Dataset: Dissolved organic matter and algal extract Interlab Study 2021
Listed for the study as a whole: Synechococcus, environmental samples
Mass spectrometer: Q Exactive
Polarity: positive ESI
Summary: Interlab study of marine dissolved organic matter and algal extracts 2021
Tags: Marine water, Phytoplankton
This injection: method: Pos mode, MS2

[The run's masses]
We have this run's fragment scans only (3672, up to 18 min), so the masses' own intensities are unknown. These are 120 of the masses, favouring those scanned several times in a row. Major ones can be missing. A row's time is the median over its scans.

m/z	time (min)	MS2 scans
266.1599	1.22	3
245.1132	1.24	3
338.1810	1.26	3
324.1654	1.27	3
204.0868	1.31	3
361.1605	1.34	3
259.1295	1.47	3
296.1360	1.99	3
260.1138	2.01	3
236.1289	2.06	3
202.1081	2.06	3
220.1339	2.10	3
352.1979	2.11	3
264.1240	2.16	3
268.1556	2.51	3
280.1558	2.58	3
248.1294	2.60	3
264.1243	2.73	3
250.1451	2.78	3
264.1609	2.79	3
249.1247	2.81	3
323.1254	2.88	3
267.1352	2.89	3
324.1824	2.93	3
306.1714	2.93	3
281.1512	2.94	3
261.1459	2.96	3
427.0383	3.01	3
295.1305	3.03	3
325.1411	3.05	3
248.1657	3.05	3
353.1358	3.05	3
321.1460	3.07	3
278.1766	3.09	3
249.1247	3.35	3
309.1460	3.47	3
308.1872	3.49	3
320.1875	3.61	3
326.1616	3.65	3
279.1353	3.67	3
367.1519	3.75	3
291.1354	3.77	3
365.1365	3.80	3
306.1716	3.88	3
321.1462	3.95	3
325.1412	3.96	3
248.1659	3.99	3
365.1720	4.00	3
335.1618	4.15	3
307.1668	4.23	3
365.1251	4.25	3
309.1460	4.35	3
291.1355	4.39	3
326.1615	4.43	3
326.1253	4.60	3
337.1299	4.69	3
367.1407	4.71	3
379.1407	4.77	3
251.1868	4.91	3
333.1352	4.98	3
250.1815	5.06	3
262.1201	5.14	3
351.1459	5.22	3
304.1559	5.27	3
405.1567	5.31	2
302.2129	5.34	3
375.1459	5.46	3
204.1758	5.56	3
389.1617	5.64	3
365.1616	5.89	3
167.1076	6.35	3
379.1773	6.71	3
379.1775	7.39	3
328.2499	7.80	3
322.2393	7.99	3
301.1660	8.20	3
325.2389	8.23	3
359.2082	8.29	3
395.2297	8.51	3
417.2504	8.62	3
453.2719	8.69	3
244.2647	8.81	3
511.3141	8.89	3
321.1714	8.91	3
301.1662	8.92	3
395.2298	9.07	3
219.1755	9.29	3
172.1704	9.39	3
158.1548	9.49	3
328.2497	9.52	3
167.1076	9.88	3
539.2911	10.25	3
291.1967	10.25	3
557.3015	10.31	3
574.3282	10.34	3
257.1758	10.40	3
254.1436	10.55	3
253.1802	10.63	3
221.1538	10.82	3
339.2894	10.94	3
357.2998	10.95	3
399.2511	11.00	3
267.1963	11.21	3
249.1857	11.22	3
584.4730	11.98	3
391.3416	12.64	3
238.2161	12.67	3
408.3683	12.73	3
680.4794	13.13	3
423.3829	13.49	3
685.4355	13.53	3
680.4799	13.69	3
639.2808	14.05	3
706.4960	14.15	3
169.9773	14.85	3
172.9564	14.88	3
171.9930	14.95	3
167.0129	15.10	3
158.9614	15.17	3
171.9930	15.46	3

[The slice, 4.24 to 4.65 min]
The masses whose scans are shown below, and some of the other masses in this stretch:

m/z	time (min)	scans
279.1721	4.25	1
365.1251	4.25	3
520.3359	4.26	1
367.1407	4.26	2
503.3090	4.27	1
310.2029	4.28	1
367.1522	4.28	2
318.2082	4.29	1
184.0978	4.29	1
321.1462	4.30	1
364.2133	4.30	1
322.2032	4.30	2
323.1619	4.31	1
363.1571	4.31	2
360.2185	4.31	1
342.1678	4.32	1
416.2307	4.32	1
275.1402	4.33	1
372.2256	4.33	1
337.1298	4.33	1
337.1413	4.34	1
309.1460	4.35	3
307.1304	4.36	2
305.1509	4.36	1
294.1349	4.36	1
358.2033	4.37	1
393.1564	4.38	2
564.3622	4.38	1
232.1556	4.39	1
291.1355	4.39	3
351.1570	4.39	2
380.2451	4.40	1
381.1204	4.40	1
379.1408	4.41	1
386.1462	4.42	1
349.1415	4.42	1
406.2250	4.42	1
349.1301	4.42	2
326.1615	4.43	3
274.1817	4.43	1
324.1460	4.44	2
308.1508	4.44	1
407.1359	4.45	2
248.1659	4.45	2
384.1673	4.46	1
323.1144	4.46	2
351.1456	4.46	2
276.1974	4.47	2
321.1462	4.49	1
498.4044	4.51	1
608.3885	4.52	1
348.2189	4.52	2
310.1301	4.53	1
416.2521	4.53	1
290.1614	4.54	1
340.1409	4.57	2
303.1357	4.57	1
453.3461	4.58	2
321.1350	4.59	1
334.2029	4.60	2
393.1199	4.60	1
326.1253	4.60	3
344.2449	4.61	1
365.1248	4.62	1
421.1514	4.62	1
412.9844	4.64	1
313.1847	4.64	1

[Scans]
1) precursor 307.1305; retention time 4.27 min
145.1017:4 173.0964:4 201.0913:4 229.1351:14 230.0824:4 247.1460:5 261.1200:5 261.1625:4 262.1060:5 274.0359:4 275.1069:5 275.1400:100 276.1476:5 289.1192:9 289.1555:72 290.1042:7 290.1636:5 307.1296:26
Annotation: Best ion formula, uncertain: C15H19N2O5+.

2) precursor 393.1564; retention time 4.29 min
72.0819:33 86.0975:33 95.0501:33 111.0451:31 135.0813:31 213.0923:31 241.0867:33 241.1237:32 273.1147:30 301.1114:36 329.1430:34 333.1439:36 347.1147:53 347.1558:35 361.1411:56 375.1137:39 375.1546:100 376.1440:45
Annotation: Losses from the precursor: C2H6O to 347.1147, C6H12O6 to 213.0923. Fragments with one fitting formula: 111.0451 C6H7O2+, 95.0501 C6H7O+, 86.0975 C5H12N+, 72.0819 C4H10N+. Commonly read as 86.0975 (leucine or isoleucine immonium), though other structures fit. No formula scored well. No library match.

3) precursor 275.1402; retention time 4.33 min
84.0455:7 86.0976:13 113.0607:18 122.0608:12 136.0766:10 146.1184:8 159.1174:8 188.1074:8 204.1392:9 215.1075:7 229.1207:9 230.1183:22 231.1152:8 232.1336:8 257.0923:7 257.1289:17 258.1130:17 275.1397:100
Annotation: Best ion formula, uncertain: C15H19N2O3+.
Fragment ions: 84.0455 C4H6NO+; 86.0976 C5H12N+; 113.0607 C6H9O2+; 122.0608 C7H8NO+; 136.0766 C8H10NO+; 159.1174 C12H15+; 188.1074 C12H14NO+ (C3H5NO2 lost); 204.1392 C13H18NO+ (C2HNO2 lost); 215.1075 C14H15O2+ (CH4N2O lost); 230.1183 C14H16NO2+ (CH3NO lost); 231.1152 C13H15N2O2+ (C2H4O lost); 232.1336 C14H18NO2+ (HNCO lost); 257.1289 C15H17N2O2+ (H2O lost); 258.1130 C15H16NO3+ (NH3 lost); 275.1397 C15H19N2O3+ (precursor)

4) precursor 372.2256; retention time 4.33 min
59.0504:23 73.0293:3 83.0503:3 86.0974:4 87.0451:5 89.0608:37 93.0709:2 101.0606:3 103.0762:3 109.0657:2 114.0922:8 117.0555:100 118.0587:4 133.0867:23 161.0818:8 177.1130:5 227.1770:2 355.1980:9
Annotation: [M+NH4]+ of C15H30O9, probably COC(=O)COCCOCCOCCOCCOCCOCCO.
Fragment ions: 59.0504 C3H7O+; 87.0451 C4H7O2+; 89.0608 C4H9O2+ from *CCOCCO; 117.0555 C5H9O3+; 161.0818 C7H13O4+; 177.1130 C8H17O4+ from *CCOCCOCCOCCO; 355.1980 C15H31O9+ (NH3 lost)
Possible structures for C15H30O9 [M+NH4]+ (probability): COC(=O)COCCOCCOCCOCCOCCOCCO: 70%; O=C(O)CCOCCOCCOCCOCCOCCOCCO: 5%; none of these: 25%

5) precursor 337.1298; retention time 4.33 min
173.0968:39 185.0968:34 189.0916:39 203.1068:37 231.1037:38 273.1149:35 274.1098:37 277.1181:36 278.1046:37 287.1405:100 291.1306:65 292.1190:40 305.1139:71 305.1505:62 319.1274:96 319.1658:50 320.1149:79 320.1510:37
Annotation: Losses from the precursor: CH2O2 + H2O to 273.1149. No formula scored well. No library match.

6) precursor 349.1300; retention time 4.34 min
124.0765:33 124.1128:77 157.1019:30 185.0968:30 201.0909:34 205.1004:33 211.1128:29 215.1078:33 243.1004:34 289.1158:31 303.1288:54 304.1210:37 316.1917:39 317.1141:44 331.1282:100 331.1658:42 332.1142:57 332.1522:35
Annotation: Fragments with one fitting formula: 157.1019 C12H13+, 124.1128 C8H14N+. No formula scored well. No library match.

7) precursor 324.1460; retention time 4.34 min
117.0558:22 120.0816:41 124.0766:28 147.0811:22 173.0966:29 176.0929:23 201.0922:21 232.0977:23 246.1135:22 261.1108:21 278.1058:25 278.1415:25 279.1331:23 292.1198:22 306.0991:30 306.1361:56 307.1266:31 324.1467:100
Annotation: Ion formula C16H22NO6+; adduct and structure open.
Fragment ions: 117.0558 C5H9O3+; 120.0816 C8H10N+; 124.0766 C7H10NO+; 147.0811 C10H11O+; 173.0966 C12H13O+; 176.0929 C7H14NO4+; 201.0922 C13H13O2+; 232.0977 C13H14NO3+ (C3H8O3 lost); 246.1135 C14H16NO3+ (C2H6O3 lost); 278.1415 C15H20NO4+ (CH2O2 lost); 292.1198 C15H18NO5+ (CH4O lost); 306.1361 C16H20NO5+ (H2O lost); 324.1467 C16H22NO6+ (precursor)

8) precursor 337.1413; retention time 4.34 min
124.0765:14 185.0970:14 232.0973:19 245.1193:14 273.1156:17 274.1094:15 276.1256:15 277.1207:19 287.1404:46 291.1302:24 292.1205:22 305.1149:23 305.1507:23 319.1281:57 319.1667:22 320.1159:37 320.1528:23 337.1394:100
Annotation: Ion formula C16H21N2O6+; adduct and structure open. This scan alone may not settle the call.
Fragment ions: 124.0765 C7H10NO+; 185.0970 C13H13O+; 232.0973 C13H14NO3+; 245.1193 C15H17O3+ (CH4N2O3 lost); 274.1094 C15H16NO4+ (CH5NO2 lost); 276.1256 C15H18NO4+ (CH3NO2 lost); 277.1207 C14H17N2O4+ (C2H4O2 lost); 292.1205 C15H18NO5+ (CH3NO lost); 305.1149 C15H17N2O5+ (CH4O lost); 320.1159 C16H18NO6+ (NH3 lost); 337.1394 C16H21N2O6+ (precursor)

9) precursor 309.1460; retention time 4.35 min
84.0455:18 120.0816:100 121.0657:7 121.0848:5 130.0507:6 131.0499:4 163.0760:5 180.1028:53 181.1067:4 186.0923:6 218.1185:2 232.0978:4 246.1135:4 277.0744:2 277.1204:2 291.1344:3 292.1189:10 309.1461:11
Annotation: Likely formula C15H20N2O5 ([M+H]+, ion C15H21N2O5+).
Fragment ions: 84.0455 C4H6NO+; 120.0816 C8H10N+; 121.0657 C8H9O+; 130.0507 C5H8NO3+; 163.0760 C10H11O2+; 180.1028 C10H14NO2+; 186.0923 C12H12NO+; 292.1189 C15H18NO5+ (NH3 lost); 309.1461 C15H21N2O5+ (precursor)
Possible structures for C15H20N2O5 [M+H]+ (probability): COC(=O)C(Cc1ccccc1)NC(=O)CCC(N)C(=O)O (in silico): 23%; none of these: 77%

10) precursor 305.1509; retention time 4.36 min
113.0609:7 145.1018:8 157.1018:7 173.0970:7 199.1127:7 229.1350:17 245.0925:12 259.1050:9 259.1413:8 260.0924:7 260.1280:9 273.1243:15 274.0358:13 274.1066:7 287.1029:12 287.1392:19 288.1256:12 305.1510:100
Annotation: Ion formula C16H21N2O4+; adduct and structure open.
Fragment ions: 113.0609 C6H9O2+; 145.1018 C11H13+; 157.1018 C12H13+; 173.0970 C12H13O+; 199.1127 C14H15O+; 229.1350 C14H17N2O+ (C2H4O3 lost); 245.0925 C13H13N2O3+ (C3H8O lost); 260.0924 C14H14NO4+ (C2H7N lost); 260.1280 C15H18NO3+ (CH3NO lost); 273.1243 C15H17N2O3+ (CH4O lost); 287.1392 C16H19N2O3+ (H2O lost); 288.1256 C16H18NO4+ (NH3 lost); 305.1510 C16H21N2O4+ (precursor)

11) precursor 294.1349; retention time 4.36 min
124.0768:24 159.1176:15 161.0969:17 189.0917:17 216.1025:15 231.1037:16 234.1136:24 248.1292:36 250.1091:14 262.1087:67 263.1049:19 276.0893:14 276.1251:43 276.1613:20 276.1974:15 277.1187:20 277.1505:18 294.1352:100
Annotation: Ion formula C15H20NO5+; adduct and structure open.
Fragment ions: 124.0768 C7H10NO+; 159.1176 C12H15+; 161.0969 C11H13O+; 189.0917 C12H13O2+; 216.1025 C13H14NO2+ (C2H6O3 lost); 231.1037 C14H15O3+ (CH5NO2 lost); 234.1136 C13H16NO3+ (C2H4O2 lost); 248.1292 C14H18NO3+ (CH2O2 lost); 250.1091 C13H16NO4+ (C2H4O lost); 262.1087 C14H16NO4+ (CH4O lost); 276.1251 C15H18NO4+ (H2O lost); 294.1352 C15H20NO5+ (precursor)

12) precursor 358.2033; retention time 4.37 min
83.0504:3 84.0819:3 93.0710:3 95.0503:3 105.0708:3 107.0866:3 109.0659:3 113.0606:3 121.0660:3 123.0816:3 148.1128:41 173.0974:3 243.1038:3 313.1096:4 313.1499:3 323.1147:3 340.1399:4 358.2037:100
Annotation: Best ion formula, uncertain: C21H28NO4+.
Fragment ions: 83.0504 C5H7O+; 84.0819 C5H10N+; 93.0710 C7H9+; 95.0503 C6H7O+; 105.0708 C8H9+; 107.0866 C8H11+; 109.0659 C7H9O+; 113.0606 C6H9O2+; 121.0660 C8H9O+; 148.1128 C10H14N+; 173.0974 C12H13O+; 243.1038 C15H15O3+; 358.2037 C21H28NO4+ (precursor)

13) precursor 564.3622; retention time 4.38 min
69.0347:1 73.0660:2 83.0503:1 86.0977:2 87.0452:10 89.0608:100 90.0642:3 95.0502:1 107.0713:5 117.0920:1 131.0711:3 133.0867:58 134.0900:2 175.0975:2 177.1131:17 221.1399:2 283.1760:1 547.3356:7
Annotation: [M+NH4]+ of dodecaethylene glycol (C24H50O13); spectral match. OCCOCCOCCOCCOCCOCCOCCOCCOCCOCCOCCOCCO.
Fragment ions: 73.0660 C4H9O+; 87.0452 C4H7O2+; 89.0608 C4H9O2+ from *CCOCCO; 117.0920 C6H13O2+; 131.0711 C6H11O3+; 175.0975 C8H15O4+; 177.1131 C8H17O4+ from *CCOCCOCCOCCO; 221.1399 C10H21O5+ from *CCOCCOCCOCCOCCO; 547.3356 C24H51O13+ (NH3 lost)

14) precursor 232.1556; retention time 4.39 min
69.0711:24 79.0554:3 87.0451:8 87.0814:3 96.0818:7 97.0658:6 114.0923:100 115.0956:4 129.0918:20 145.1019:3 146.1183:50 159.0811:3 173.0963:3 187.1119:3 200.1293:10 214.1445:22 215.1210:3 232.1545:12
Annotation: Ion formula C11H22NO4+; adduct and structure open.
Fragment ions: 69.0711 C5H9+; 87.0451 C4H7O2+; 96.0818 C6H10N+; 97.0658 C6H9O+; 114.0923 C6H12NO+; 129.0918 C7H13O2+; 146.1183 C7H16NO2+ (C4H6O2 lost); 200.1293 C10H18NO3+ (CH4O lost); 214.1445 C11H20NO3+ (H2O lost); 232.1545 C11H22NO4+ (precursor)

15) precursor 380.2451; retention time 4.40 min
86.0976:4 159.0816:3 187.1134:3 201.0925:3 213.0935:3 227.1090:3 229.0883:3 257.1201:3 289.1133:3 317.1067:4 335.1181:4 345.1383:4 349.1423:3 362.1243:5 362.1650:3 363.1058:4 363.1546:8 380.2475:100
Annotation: Ion formula C21H34NO5+; adduct and structure open.

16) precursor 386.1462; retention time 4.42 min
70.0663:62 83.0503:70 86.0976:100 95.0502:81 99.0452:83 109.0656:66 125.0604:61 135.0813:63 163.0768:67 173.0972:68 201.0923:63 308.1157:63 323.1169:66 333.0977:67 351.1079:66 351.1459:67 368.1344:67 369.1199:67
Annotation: Ion formula C17H24NO9+; adduct and structure open.
Fragment ions: 83.0503 C5H7O+; 95.0502 C6H7O+; 99.0452 C5H7O2+; 109.0656 C7H9O+; 125.0604 C7H9O2+; 163.0768 C10H11O2+; 173.0972 C12H13O+; 201.0923 C13H13O2+; 308.1157 C15H18NO6+ (C2H6O3 lost); 333.0977 C17H17O7+ (2 H2O + NH3 lost); 351.1079 C17H19O8+ (H2O + NH3 lost); 368.1344 C17H22NO8+ (H2O lost); 369.1199 C17H21O9+ (NH3 lost)

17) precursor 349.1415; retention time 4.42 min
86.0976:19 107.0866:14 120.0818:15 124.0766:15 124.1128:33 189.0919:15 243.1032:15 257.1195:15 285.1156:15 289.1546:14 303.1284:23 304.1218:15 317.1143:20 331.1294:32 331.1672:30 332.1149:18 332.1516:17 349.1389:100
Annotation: Reads as metal adduct ion.

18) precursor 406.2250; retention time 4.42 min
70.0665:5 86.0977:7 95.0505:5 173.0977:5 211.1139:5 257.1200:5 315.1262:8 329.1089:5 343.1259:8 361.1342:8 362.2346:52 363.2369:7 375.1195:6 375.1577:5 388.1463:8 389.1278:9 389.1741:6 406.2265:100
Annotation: Best ion formula, uncertain: C22H32NO6+. This scan alone may not settle the call.
Fragment ions: 95.0505 C6H7O+; 173.0977 C12H13O+; 211.1139 C15H15O+; 257.1200 C16H17O3+; 362.2346 C21H32NO4+ (CO2 lost); 406.2265 C22H32NO6+ (precursor)

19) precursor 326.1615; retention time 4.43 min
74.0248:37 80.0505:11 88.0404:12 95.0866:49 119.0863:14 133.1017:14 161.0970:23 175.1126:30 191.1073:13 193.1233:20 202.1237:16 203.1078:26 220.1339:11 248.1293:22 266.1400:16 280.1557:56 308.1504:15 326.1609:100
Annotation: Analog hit: 3-Pyrrolidineacetic acid, 2-carboxy-4-[(1Z,3E,5R)-5-carboxy-1-methyl-1,3-hexadien-1-yl]-, (2S,3S,4S)- | CC(=CC=CC(C)C(=O)O)C1CNC(C(=O)O)C1CC(=O)O | [M+H]+ | delta +14.0157 | +CH2. 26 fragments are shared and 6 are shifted. So [M+H]+ of C16H23NO6. The scaffold is a hypothesis.
Fragment ions: 80.0505 C5H6N+; 88.0404 C3H6NO2+; 95.0866 C7H11+; 119.0863 C9H11+; 161.0970 C11H13O+; 175.1126 C12H15O+; 191.1073 C12H15O2+; 193.1233 C12H17O2+; 202.1237 C13H16NO+; 203.1078 C13H15O2+; 220.1339 C13H18NO2+; 248.1293 C14H18NO3+ (C2H6O3 lost); 266.1400 C14H20NO4+ (C2H4O2 lost); 280.1557 C15H22NO4+ (CH2O2 lost); 308.1504 C16H22NO5+ (H2O lost); 326.1609 C16H24NO6+ (precursor)

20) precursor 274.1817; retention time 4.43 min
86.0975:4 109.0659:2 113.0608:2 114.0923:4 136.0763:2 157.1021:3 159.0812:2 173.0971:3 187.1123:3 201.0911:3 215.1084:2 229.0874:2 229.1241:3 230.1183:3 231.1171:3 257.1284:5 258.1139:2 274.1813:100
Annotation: Best ion formula, uncertain: C17H24NO2+.
Fragment ions: 86.0975 C5H12N+; 109.0659 C7H9O+; 113.0608 C6H9O2+; 114.0923 C6H12NO+; 136.0763 C8H10NO+; 157.1021 C12H13+; 159.0812 C11H11O+; 173.0971 C12H13O+; 187.1123 C13H15O+ (C4H9NO lost); 201.0911 C13H13O2+ (C4H11N lost); 215.1084 C14H15O2+ (C3H9N lost); 229.1241 C15H17O2+ (C2H7N lost); 230.1183 C14H16NO2+ (C3H8 lost); 274.1813 C17H24NO2+ (precursor)

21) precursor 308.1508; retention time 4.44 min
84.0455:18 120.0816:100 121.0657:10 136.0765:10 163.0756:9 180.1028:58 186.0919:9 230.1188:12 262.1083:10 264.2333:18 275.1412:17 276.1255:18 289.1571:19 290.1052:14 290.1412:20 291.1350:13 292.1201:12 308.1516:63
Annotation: Likely formula C16H21NO5 ([M+H]+, ion C16H22NO5+).
Fragment ions: 84.0455 C4H6NO+; 120.0816 C8H10N+; 121.0657 C8H9O+; 136.0765 C8H10NO+; 163.0756 C10H11O2+; 180.1028 C10H14NO2+; 186.0919 C12H12NO+; 230.1188 C14H16NO2+ (C2H6O3 lost); 262.1083 C14H16NO4+ (C2H6O lost); 276.1255 C15H18NO4+ (CH4O lost); 290.1412 C16H20NO4+ (H2O lost); 292.1201 C15H18NO5+ (CH4 lost); 308.1516 C16H22NO5+ (precursor)

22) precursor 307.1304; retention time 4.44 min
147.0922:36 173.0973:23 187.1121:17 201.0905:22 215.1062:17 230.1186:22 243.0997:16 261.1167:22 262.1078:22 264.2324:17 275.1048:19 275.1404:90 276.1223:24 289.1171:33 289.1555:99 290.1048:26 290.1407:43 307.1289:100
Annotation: Best ion formula, uncertain: C15H19N2O5+. This scan alone may not settle the call.
Fragment ions: 147.0922 C9H11N2+; 173.0973 C12H13O+; 187.1121 C13H15O+; 230.1186 C14H16NO2+ (CH3NO3 lost); 243.0997 C10H15N2O5+ (C5H4 lost); 262.1078 C14H16NO4+ (CH3NO lost); 275.1048 C14H15N2O4+ (CH4O lost); 290.1048 C15H16NO5+ (NH3 lost); 307.1289 C15H19N2O5+ (precursor)

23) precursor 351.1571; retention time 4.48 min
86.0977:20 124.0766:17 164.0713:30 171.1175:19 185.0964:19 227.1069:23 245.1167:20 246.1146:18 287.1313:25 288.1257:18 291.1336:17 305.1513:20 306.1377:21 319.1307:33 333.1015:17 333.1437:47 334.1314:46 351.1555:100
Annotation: Best ion formula, uncertain: C17H23N2O6+.
Fragment ions: 86.0977 C5H12N+; 124.0766 C7H10NO+; 164.0713 C9H10NO2+; 171.1175 C13H15+; 185.0964 C13H13O+; 227.1069 C15H15O2+; 246.1146 C14H16NO3+; 288.1257 C16H18NO4+ (CH5NO2 lost); 305.1513 C16H21N2O4+ (CH2O2 lost); 319.1307 C16H19N2O5+ (CH4O lost); 334.1314 C17H20NO6+ (NH3 lost); 351.1555 C17H23N2O6+ (precursor)

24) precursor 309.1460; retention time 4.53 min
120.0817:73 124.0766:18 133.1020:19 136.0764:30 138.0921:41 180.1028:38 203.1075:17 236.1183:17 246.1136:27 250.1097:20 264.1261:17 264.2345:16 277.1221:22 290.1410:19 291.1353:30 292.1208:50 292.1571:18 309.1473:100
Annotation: Likely formula C15H20N2O5 ([M+H]+, ion C15H21N2O5+).
Fragment ions: 120.0817 C8H10N+; 124.0766 C7H10NO+; 136.0764 C8H10NO+; 138.0921 C8H12NO+; 180.1028 C10H14NO2+; 203.1075 C13H15O2+; 236.1183 C12H16N2O3+•; 246.1136 C14H16NO3+ (CH5NO2 lost); 250.1097 C13H16NO4+ (C2H5NO lost); 264.1261 C14H18NO4+ (CH3NO lost); 291.1353 C15H19N2O4+ (H2O lost); 292.1208 C15H18NO5+ (NH3 lost); 309.1473 C15H21N2O5+ (precursor)
Possible structures for C15H20N2O5 [M+H]+ (probability): COC(=O)C(Cc1ccccc1)NC(=O)C(N)CCC(=O)O: 6%; COC(=O)CC(N)C(=O)NC(Cc1ccccc1)C(=O)OC: 5%; COC(=O)C(Cc1ccccc1)NC(=O)CCC(N)C(=O)O (in silico): 3%; none of these: 86%

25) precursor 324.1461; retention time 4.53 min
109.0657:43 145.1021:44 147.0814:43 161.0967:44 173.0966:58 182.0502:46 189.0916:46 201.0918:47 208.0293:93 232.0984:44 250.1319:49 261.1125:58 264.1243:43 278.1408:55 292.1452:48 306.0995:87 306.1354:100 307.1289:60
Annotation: Ion formula C16H22NO6+; adduct and structure open.
Fragment ions: 109.0657 C7H9O+; 145.1021 C11H13+; 147.0814 C10H11O+; 161.0967 C11H13O+; 173.0966 C12H13O+; 189.0916 C12H13O2+; 201.0918 C13H13O2+; 232.0984 C13H14NO3+ (C3H8O3 lost); 261.1125 C15H17O4+ (CH5NO2 lost); 264.1243 C14H18NO4+ (C2H4O2 lost); 278.1408 C15H20NO4+ (CH2O2 lost); 306.1354 C16H20NO5+ (H2O lost)

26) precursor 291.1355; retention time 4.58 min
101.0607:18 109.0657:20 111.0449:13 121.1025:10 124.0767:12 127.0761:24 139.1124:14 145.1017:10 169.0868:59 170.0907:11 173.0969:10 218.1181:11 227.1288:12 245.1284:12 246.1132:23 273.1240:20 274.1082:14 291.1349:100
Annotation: Ion formula C15H19N2O4+; adduct and structure open.
Fragment ions: 101.0607 C5H9O2+; 109.0657 C7H9O+; 111.0449 C6H7O2+; 124.0767 C7H10NO+; 127.0761 C7H11O2+; 139.1124 C9H15O+; 145.1017 C11H13+; 169.0868 C9H13O3+; 173.0969 C12H13O+; 218.1181 C13H16NO2+ (C2H3NO2 lost); 245.1284 C14H17N2O2+ (CH2O2 lost); 246.1132 C14H16NO3+ (CH3NO lost); 273.1240 C15H17N2O3+ (H2O lost); 274.1082 C15H16NO4+ (NH3 lost); 291.1349 C15H19N2O4+ (precursor)

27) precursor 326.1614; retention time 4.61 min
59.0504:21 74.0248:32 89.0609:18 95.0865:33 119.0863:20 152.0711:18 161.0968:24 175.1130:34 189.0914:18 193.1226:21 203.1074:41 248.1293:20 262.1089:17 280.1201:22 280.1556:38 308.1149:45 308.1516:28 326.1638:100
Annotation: Ion formula C16H24NO6+; adduct and structure open. Likely class: Carboxylic acids and derivatives.
Fragment ions: 59.0504 C3H7O+; 74.0248 C2H4NO2+; 89.0609 C4H9O2+; 95.0865 C7H11+; 119.0863 C9H11+; 152.0711 C8H10NO2+; 161.0968 C11H13O+; 175.1130 C12H15O+; 189.0914 C12H13O2+; 193.1226 C12H17O2+; 203.1074 C13H15O2+; 248.1293 C14H18NO3+ (C2H6O3 lost); 262.1089 C14H16NO4+; 280.1201 C14H18NO5+ (C2H6O lost); 280.1556 C15H22NO4+ (CH2O2 lost); 308.1516 C16H22NO5+ (H2O lost); 326.1638 C16H24NO6+ (precursor)

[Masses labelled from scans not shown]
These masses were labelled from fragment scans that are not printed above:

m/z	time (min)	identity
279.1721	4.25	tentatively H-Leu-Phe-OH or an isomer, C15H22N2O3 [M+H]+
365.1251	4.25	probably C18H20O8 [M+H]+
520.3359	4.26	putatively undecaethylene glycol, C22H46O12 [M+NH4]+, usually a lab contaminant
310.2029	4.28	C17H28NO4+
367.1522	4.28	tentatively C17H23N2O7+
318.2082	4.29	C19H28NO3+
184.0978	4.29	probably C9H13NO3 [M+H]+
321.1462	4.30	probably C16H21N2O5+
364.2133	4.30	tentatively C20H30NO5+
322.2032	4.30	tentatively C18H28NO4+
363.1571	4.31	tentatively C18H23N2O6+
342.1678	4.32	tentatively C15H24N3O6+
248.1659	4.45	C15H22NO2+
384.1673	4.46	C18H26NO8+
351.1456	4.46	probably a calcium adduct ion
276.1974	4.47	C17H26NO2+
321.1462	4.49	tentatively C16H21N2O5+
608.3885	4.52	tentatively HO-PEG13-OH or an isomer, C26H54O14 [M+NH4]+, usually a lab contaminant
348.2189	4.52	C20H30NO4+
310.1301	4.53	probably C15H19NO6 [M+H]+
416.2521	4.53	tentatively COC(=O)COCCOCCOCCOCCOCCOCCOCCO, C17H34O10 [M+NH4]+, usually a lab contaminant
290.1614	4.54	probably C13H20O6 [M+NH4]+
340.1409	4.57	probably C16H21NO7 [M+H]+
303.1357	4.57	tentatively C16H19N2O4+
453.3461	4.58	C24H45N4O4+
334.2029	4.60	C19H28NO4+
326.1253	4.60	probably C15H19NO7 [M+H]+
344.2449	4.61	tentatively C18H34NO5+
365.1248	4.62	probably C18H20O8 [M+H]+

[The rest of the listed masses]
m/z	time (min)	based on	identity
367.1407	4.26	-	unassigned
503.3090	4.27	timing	probably [M+H]+ of the molecule that gives 520.3359 (putatively undecaethylene glycol), usually a lab contaminant
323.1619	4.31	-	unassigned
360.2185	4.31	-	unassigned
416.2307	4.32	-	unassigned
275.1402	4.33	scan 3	tentatively C15H19N2O3+
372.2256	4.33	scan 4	likely COC(=O)COCCOCCOCCOCCOCCOCCO, C15H30O9 [M+NH4]+, usually a lab contaminant
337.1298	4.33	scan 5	unassigned
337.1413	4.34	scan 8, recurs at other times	probably C16H21N2O6+ (perhaps background, or a peak's tail)
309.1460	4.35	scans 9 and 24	probably C15H20N2O5 [M+H]+
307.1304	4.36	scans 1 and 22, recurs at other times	tentatively C15H19N2O5+ (perhaps background, or a peak's tail)
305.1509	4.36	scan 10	C16H21N2O4+
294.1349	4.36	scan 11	C15H20NO5+
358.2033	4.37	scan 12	tentatively C21H28NO4+
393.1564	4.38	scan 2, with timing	probably [M+K]+ of the molecule that gives 372.2256 (likely COC(=O)COCCOCCOCCOCCOCCOCCO), usually a lab contaminant
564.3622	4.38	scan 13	putatively dodecaethylene glycol, C24H50O13 [M+NH4]+, usually a lab contaminant
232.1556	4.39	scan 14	C11H22NO4+
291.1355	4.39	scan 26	C15H19N2O4+
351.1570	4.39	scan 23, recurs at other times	tentatively C17H23N2O6+ (perhaps background, or a peak's tail)
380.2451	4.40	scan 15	probably C21H34NO5+
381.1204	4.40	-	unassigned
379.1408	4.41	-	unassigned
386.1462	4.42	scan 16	C17H24NO9+
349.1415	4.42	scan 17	probably a metal adduct ion
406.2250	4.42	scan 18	tentatively C22H32NO6+
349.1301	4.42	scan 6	unassigned
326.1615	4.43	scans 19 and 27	probably C16H23NO6 [M+H]+
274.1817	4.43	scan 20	tentatively C17H24NO2+
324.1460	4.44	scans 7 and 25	C16H22NO6+
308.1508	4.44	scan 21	probably C16H21NO5 [M+H]+
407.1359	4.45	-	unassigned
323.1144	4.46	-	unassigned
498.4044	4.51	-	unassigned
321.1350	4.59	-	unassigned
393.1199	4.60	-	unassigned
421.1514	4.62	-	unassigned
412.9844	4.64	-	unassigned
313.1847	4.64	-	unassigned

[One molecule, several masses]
- At 4.26 min, 2 masses probably come from one molecule, putatively undecaethylene glycol (C22H46O12), usually a lab contaminant: 520.3359 [M+NH4]+ and 503.3090 [M+H]+.
- At 4.33 min, 2 masses probably come from one molecule, likely COC(=O)COCCOCCOCCOCCOCCOCCO (C15H30O9), usually a lab contaminant: 372.2256 [M+NH4]+ and 393.1564 [M+K]+.